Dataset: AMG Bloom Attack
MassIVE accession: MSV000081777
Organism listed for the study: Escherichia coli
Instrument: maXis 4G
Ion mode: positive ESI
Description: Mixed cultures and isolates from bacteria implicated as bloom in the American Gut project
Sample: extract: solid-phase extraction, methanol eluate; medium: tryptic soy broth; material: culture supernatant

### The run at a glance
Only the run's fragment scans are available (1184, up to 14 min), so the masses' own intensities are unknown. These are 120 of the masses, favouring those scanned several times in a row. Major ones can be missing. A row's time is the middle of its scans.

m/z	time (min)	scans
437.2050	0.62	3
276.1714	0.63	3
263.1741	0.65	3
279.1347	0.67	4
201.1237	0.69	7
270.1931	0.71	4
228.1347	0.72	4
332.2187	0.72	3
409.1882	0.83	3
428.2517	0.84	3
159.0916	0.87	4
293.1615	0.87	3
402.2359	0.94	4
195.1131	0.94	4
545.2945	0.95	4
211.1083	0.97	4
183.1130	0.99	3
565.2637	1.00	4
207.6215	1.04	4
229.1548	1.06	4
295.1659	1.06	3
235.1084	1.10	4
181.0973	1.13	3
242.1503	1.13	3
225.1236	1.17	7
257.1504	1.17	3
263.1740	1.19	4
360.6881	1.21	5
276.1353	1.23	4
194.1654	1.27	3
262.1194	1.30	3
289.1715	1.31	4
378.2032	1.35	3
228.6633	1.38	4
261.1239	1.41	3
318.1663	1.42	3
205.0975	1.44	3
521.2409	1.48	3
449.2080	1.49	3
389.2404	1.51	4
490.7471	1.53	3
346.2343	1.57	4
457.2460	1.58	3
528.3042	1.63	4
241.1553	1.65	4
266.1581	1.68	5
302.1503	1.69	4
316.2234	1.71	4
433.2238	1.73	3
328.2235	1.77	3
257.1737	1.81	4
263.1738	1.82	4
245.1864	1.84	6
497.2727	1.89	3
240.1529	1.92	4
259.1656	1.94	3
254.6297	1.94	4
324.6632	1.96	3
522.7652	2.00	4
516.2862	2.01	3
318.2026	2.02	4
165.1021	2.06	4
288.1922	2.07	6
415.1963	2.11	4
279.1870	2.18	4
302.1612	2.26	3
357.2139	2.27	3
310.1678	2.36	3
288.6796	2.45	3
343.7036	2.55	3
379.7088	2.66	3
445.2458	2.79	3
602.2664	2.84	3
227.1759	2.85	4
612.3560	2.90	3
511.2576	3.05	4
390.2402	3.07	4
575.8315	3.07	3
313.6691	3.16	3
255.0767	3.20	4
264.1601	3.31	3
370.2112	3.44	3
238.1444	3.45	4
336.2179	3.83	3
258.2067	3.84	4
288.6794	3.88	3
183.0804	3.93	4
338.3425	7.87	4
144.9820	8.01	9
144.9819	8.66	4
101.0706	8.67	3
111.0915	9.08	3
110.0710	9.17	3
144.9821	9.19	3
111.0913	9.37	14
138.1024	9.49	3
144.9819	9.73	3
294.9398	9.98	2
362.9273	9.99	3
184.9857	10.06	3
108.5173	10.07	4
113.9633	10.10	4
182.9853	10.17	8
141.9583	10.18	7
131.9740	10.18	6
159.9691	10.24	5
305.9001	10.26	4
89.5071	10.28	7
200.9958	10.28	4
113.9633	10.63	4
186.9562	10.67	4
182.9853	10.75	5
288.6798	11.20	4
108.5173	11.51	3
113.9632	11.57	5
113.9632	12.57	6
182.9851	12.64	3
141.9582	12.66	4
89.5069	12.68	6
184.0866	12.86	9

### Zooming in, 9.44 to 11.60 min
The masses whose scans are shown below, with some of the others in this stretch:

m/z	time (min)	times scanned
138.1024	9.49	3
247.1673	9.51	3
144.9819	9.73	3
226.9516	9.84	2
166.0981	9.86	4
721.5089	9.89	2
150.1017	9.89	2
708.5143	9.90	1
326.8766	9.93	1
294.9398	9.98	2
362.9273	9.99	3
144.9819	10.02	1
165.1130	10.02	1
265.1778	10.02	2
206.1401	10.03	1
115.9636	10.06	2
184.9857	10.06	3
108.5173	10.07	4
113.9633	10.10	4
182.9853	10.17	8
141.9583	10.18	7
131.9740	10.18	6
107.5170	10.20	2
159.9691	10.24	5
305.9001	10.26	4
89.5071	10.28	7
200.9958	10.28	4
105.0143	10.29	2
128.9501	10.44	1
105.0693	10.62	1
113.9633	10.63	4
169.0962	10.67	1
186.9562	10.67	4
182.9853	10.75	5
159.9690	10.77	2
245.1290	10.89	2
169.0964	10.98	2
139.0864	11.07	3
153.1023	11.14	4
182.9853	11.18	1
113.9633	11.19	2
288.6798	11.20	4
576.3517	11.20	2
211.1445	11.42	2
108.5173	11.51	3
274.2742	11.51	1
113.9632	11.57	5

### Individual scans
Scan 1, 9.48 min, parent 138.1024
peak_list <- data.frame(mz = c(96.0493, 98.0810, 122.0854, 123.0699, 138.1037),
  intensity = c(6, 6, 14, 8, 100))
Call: Likely formula C7H11N3 ([M+H]+, ion C7H12N3+).

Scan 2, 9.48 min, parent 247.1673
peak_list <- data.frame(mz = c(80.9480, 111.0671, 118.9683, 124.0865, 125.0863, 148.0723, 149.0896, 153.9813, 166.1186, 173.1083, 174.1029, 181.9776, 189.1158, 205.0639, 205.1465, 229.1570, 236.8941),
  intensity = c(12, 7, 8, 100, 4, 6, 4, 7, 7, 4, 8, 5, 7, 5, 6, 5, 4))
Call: Tentative composition C12H19N6+. A better scan would help confirm this. Confidence 0.90.
Peak formulas, by exact mass:
111.0671 = C4H7N4+
124.0865 = C6H10N3+
174.1029 = C10H12N3+ (loss of C2H7N3)

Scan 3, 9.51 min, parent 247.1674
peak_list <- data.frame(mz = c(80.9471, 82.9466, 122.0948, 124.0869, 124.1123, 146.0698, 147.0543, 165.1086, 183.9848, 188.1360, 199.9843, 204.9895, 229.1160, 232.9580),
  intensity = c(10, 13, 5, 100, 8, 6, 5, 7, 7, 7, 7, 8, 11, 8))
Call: Ion formula C12H19N6+; adduct and structure open. A better scan would help confirm this. Confidence 0.97.
Peak formulas, by exact mass:
122.0948 = C8H12N+
124.0869 = C6H10N3+
124.1123 = C8H14N+
146.0698 = C8H8N3+

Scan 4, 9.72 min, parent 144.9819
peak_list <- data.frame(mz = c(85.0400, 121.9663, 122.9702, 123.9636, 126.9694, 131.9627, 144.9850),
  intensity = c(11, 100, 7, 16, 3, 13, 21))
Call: Likely inorganic or metal-containing ion. Confidence 0.80.

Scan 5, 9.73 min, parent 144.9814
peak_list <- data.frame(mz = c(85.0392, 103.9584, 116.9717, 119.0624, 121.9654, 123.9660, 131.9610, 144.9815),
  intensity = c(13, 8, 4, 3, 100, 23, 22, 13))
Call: Likely inorganic or metal-containing ion. Confidence 0.80.

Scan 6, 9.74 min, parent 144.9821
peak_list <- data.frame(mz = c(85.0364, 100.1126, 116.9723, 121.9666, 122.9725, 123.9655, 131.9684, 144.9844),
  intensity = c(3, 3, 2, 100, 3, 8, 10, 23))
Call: Likely inorganic or metal-containing ion. Confidence 0.80.

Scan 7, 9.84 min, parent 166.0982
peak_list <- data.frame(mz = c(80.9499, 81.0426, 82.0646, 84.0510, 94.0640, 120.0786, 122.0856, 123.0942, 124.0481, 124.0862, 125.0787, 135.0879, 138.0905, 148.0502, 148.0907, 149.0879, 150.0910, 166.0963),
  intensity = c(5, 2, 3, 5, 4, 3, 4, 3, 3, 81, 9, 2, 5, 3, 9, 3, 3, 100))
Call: Likely formula C8H11N3O ([M+H]+, ion C8H12N3O+). Confidence 0.86. Likely class: Organonitrogen compounds. A better scan would help confirm this.
Candidates for C8H11N3O [M+H]+, with the chance of each:
N-(2,5-dimethylpyrimidin-4-yl)acetamide, CC(=O)Nc1nc(C)ncc1C (in silico): 0.06
N-(2,6-dimethylpyrimidin-4-yl)acetamide, CC(=O)Nc1cc(C)nc(C)n1 (in silico): 0.05
N-(4,6-dimethylpyrimidin-2-yl)acetamide, CC(=O)Nc1nc(C)cc(C)n1: 0.05
something else: 0.84
Peak formulas, by exact mass:
94.0640 = C6H8N+ (loss of C2H4N2O)
124.0862 = C6H10N3+ (loss of C2H2O)
166.0963 = precursor

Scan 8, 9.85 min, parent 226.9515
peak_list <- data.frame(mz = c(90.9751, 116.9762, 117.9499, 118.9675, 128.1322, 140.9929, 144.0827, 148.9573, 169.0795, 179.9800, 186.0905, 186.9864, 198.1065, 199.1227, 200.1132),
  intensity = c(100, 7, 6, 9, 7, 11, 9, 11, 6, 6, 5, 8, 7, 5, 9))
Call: Likely salt cluster ion. A better scan would help confirm this. Confidence 0.95.

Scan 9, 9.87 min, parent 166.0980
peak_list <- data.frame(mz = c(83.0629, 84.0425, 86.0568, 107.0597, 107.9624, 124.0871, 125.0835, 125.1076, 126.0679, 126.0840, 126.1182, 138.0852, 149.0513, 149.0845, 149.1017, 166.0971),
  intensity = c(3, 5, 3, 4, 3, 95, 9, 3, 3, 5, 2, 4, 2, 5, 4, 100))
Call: Likely formula C8H11N3O ([M+H]+, ion C8H12N3O+). A better scan would help confirm this. Confidence 0.93.
Peak formulas, by exact mass:
107.0597 = C6H7N2+ (loss of C2H5NO)
124.0871 = C6H10N3+ (loss of C2H2O)
166.0971 = precursor

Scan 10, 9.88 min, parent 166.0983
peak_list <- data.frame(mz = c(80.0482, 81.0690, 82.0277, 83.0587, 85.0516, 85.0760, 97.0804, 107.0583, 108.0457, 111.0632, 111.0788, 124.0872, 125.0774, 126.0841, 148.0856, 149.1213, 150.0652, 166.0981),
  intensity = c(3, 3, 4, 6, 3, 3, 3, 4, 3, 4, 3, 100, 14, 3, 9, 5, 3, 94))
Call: Likely formula C8H11N3O ([M+H]+, ion C8H12N3O+). A better scan would help confirm this. Confidence 0.89.
Peak formulas, by exact mass:
83.0587 = C4H7N2+ (loss of C4H5NO)
124.0872 = C6H10N3+ (loss of C2H2O)
148.0856 = C8H10N3+ (loss of H2O)
166.0981 = precursor

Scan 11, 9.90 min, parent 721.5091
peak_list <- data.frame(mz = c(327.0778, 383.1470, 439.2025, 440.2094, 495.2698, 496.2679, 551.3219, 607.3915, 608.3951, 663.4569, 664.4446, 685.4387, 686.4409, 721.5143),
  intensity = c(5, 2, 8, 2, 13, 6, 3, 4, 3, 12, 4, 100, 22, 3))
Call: Tentative composition C44H70N2O4P+. This ion alone may not settle the call. Much of the strong signal is not assigned to this ion.

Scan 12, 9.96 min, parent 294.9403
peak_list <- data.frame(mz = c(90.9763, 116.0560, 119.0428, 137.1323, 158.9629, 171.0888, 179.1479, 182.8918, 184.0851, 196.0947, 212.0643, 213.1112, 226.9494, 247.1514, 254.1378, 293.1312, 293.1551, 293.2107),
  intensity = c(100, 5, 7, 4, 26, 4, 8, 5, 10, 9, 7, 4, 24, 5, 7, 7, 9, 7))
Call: Likely salt cluster ion. Confidence 0.80.

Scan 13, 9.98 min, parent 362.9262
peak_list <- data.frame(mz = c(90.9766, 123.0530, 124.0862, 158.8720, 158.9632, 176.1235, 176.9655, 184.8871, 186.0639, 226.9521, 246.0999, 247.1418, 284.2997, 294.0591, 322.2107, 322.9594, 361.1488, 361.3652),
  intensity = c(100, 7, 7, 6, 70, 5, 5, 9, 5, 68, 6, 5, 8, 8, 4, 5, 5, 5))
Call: Likely salt cluster ion. Confidence 0.80.

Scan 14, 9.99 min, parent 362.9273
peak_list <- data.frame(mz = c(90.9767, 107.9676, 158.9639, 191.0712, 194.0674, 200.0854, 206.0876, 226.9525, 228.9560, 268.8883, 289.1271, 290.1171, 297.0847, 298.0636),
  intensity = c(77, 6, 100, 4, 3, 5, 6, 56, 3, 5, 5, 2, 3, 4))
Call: Likely salt cluster ion. Confidence 0.80.

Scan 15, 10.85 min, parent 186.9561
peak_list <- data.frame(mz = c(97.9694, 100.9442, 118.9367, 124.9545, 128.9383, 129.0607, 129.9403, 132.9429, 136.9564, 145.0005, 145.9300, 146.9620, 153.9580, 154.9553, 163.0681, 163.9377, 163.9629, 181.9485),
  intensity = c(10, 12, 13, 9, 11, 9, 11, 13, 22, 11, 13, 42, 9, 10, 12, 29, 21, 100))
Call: Tentative composition C4H5Cl2O4+. A better scan would help confirm this. Much of the strong signal is not assigned to this ion.

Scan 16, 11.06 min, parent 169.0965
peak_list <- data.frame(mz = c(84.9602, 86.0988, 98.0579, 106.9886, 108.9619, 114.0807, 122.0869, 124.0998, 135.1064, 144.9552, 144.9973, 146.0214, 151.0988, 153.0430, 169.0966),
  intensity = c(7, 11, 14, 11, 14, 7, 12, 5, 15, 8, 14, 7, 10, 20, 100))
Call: Tentative composition C8H13N2O2+. A better scan would help confirm this.

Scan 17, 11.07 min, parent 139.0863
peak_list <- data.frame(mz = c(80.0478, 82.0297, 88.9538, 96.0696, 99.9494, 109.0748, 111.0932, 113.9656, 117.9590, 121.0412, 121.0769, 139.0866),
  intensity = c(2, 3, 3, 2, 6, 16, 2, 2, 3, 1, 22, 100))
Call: Likely formula C7H10N2O ([M+H]+, ion C7H11N2O+). Confidence 0.86.
Candidates for C7H10N2O [M+H]+, with the chance of each:
(5-cyclopropyl-1H-imidazol-2-yl)methanol, OCc1ncc(C2CC2)[nH]1: 0.28
3-(2-methyl-1H-imidazol-5-yl)prop-2-en-1-ol, Cc1ncc(C=CCO)[nH]1: 0.07
CCc1cncc(CO)n1 (in silico): 0.05
something else: 0.60
Peak formulas, by exact mass:
80.0478 = C5H6N+ (loss of C2H5NO)
82.0297 = C4H4NO+ (loss of C3H7N)
109.0748 = C6H9N2+ (loss of CH2O)
121.0769 = C7H9N2+ (loss of H2O)
139.0866 = precursor

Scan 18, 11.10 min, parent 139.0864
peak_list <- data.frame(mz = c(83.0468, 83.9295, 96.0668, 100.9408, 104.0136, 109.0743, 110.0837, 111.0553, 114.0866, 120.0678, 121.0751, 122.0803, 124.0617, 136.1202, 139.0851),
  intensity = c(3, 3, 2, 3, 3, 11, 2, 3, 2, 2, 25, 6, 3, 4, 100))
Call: Likely formula C7H10N2O ([M+H]+, ion C7H11N2O+). Confidence 0.88.
Candidates for C7H10N2O [M+H]+, with the chance of each:
2-(3-methylpyrazin-2-yl)ethanol, Cc1nccnc1CCO: 0.15
2-(6-methylpyrazin-2-yl)ethanol, Cc1cncc(CCO)n1: 0.15
2-(5-methylpyrazin-2-yl)ethanol, Cc1cnc(CCO)cn1: 0.05
3-(2-methyl-1H-imidazol-5-yl)prop-2-en-1-ol, Cc1ncc(C=CCO)[nH]1: 0.03
something else: 0.62
Peak formulas, by exact mass:
109.0743 = C6H9N2+ (loss of CH2O)
111.0553 = C5H7N2O+ (loss of C2H4)
121.0751 = C7H9N2+ (loss of H2O)
139.0851 = precursor

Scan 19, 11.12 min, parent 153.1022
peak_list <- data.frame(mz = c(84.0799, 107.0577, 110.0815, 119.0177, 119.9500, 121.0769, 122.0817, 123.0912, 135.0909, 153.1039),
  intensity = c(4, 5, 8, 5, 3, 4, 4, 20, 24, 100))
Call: Mass differences fit H2O to 135.0909, CH2O to 123.0912. Low-mass fragments fit 84.0799 C5H10N+. Commonly read as 84.0799 (lysine or pipecolate immonium), though other structures fit.

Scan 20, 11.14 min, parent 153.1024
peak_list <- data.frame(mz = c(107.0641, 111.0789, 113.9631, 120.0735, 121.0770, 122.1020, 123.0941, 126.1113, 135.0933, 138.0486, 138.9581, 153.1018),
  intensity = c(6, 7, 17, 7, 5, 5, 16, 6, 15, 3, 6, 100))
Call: Ion formula C8H13N2O+; adduct and structure open. A better scan would help confirm this.

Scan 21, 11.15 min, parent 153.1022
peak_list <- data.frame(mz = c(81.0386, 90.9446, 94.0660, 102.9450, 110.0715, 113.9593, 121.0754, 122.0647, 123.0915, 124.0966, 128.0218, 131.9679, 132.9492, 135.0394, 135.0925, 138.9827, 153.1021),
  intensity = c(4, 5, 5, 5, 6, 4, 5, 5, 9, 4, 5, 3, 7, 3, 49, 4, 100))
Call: Likely formula C8H12N2O ([M+H]+, ion C8H13N2O+). Confidence 0.87.
Candidates for C8H12N2O [M+H]+, with the chance of each:
(5-amino-4,6-dimethyl-2-pyridinyl)methanol, Cc1cc(CO)nc(C)c1N: 0.09
CCc1ncc(CO)nc1C (in silico): 0.04
CCc1cnc(CO)c(C)n1 (in silico): 0.04
something else: 0.83
Peak formulas, by exact mass:
94.0660 = C6H8N+ (loss of C2H5NO)
121.0754 = C7H9N2+ (loss of CH4O)
123.0915 = C7H11N2+ (loss of CH2O)
135.0925 = C8H11N2+ (loss of H2O)
153.1021 = precursor

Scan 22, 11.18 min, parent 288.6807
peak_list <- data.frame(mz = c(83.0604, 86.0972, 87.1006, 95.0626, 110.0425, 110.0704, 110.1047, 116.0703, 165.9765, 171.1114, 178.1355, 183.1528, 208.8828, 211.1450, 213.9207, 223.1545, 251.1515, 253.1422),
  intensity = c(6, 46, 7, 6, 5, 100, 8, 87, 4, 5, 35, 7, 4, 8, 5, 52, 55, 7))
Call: Low-mass fragments fit 86.0972 C5H12N+, 83.0604 C4H7N2+. Commonly read as 86.0972 (leucine or isoleucine immonium), though other structures fit.

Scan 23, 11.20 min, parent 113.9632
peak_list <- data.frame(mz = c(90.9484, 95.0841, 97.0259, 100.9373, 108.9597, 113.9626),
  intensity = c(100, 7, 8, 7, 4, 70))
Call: Likely iron adduct ion: FeC2H4NO+. A better scan would help confirm this. Confidence 0.94.

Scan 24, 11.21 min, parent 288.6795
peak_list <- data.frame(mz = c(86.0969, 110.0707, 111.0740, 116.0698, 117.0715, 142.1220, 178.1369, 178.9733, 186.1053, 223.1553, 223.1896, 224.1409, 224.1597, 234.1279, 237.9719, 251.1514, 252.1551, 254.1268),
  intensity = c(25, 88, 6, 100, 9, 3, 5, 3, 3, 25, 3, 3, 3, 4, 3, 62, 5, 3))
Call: Low-mass fragments fit 86.0969 C5H12N+. Commonly read as 86.0969 (leucine or isoleucine immonium), though other structures fit.

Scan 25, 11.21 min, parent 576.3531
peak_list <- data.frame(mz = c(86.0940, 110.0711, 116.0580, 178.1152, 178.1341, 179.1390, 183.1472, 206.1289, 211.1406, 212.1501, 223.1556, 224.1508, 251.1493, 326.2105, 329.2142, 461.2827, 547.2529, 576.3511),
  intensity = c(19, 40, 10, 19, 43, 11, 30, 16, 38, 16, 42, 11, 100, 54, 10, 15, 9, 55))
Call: Tentative composition C28H46N7O6+. Confidence 0.58.
Candidates for C28H45N7O6 [M+H]+, with the chance of each:
CC(C)CC(NC(=O)C1CCCN1C(=O)C(CC(C)C)NC(=O)C(N)Cc1cnc[nH]1)C(=O)N1CCCC1C(=O)O: 0.16
CC(C)CC(N)C(=O)NC(Cc1cnc[nH]1)C(=O)N1CCCC1C(=O)NC(CC(C)C)C(=O)N1CCCC1C(=O)O (in silico): 0.08
something else: 0.76
Peak formulas, by exact mass:
110.0711 = C5H8N3+
178.1341 = C10H16N3+
206.1289 = C11H16N3O+
211.1406 = C6H19N4O4+
212.1501 = C9H18N5O+
461.2827 = C23H37N6O4+
576.3511 = precursor

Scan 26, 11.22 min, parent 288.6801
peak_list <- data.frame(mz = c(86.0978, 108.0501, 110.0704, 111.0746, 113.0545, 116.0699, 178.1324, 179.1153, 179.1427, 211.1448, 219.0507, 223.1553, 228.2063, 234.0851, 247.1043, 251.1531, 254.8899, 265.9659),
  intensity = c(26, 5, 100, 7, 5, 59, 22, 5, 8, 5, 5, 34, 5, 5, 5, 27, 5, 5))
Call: Low-mass fragments fit 86.0978 C5H12N+. Commonly read as 86.0978 (leucine or isoleucine immonium), though other structures fit.

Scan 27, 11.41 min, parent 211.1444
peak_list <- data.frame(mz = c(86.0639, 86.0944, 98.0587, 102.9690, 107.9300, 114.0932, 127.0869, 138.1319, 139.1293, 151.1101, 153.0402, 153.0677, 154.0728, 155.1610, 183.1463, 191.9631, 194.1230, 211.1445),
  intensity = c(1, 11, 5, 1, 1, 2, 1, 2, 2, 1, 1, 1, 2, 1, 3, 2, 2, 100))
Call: Ion formula C11H19N2O2+; adduct and structure open.

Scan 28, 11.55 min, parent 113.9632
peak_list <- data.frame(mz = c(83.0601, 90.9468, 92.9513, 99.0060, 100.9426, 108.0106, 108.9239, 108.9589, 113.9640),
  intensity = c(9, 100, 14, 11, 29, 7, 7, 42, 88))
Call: Likely inorganic or metal-containing ion. Confidence 0.80.

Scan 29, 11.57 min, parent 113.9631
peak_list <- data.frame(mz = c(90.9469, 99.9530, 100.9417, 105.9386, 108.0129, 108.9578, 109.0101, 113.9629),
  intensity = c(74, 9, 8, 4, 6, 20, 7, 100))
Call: Likely inorganic or metal-containing ion. Confidence 0.80.

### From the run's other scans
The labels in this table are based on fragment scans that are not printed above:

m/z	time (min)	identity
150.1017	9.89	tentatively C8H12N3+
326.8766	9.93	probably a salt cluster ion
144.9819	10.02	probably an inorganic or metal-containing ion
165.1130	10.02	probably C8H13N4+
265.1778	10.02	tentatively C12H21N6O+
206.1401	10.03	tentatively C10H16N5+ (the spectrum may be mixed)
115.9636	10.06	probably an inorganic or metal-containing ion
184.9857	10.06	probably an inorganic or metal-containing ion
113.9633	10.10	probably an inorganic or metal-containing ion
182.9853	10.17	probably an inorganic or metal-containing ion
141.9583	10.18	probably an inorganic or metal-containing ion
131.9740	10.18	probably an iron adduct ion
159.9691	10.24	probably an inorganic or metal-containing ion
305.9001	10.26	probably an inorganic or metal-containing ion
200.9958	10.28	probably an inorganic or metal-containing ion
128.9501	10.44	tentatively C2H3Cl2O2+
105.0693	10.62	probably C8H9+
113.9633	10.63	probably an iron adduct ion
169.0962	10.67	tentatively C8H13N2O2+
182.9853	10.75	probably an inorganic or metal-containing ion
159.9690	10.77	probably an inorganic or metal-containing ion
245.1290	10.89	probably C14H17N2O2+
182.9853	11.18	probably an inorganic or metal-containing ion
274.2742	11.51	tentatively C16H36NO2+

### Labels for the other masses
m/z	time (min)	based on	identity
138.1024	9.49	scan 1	probably C7H11N3 [M+H]+
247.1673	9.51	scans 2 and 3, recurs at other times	tentatively C12H19N6+ (perhaps background, or a peak's tail)
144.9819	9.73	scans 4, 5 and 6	probably an inorganic or metal-containing ion
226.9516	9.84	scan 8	probably a salt cluster ion
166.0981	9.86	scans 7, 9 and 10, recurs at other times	probably C8H11N3O [M+H]+ (perhaps background, or a peak's tail)
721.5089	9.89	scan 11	tentatively C44H70N2O4P+ (the spectrum may be mixed)
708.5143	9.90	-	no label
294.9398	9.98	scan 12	probably a salt cluster ion
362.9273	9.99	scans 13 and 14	probably a salt cluster ion
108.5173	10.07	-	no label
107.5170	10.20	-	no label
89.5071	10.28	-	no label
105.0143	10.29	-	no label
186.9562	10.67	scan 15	tentatively C4H5Cl2O4+ (the spectrum may be mixed)
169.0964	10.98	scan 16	tentatively C8H13N2O2+
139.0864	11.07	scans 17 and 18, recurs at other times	probably C7H10N2O [M+H]+ (perhaps background, or a peak's tail)
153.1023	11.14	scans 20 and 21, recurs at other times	probably C8H12N2O [M+H]+ (perhaps background, or a peak's tail)
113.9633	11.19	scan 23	probably an iron adduct ion
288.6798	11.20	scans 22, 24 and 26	no label
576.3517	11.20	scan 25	tentatively C28H46N7O6+
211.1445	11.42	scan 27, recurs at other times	probably C11H19N2O2+ (perhaps background, or a peak's tail)
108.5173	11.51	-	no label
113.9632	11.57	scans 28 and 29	probably an inorganic or metal-containing ion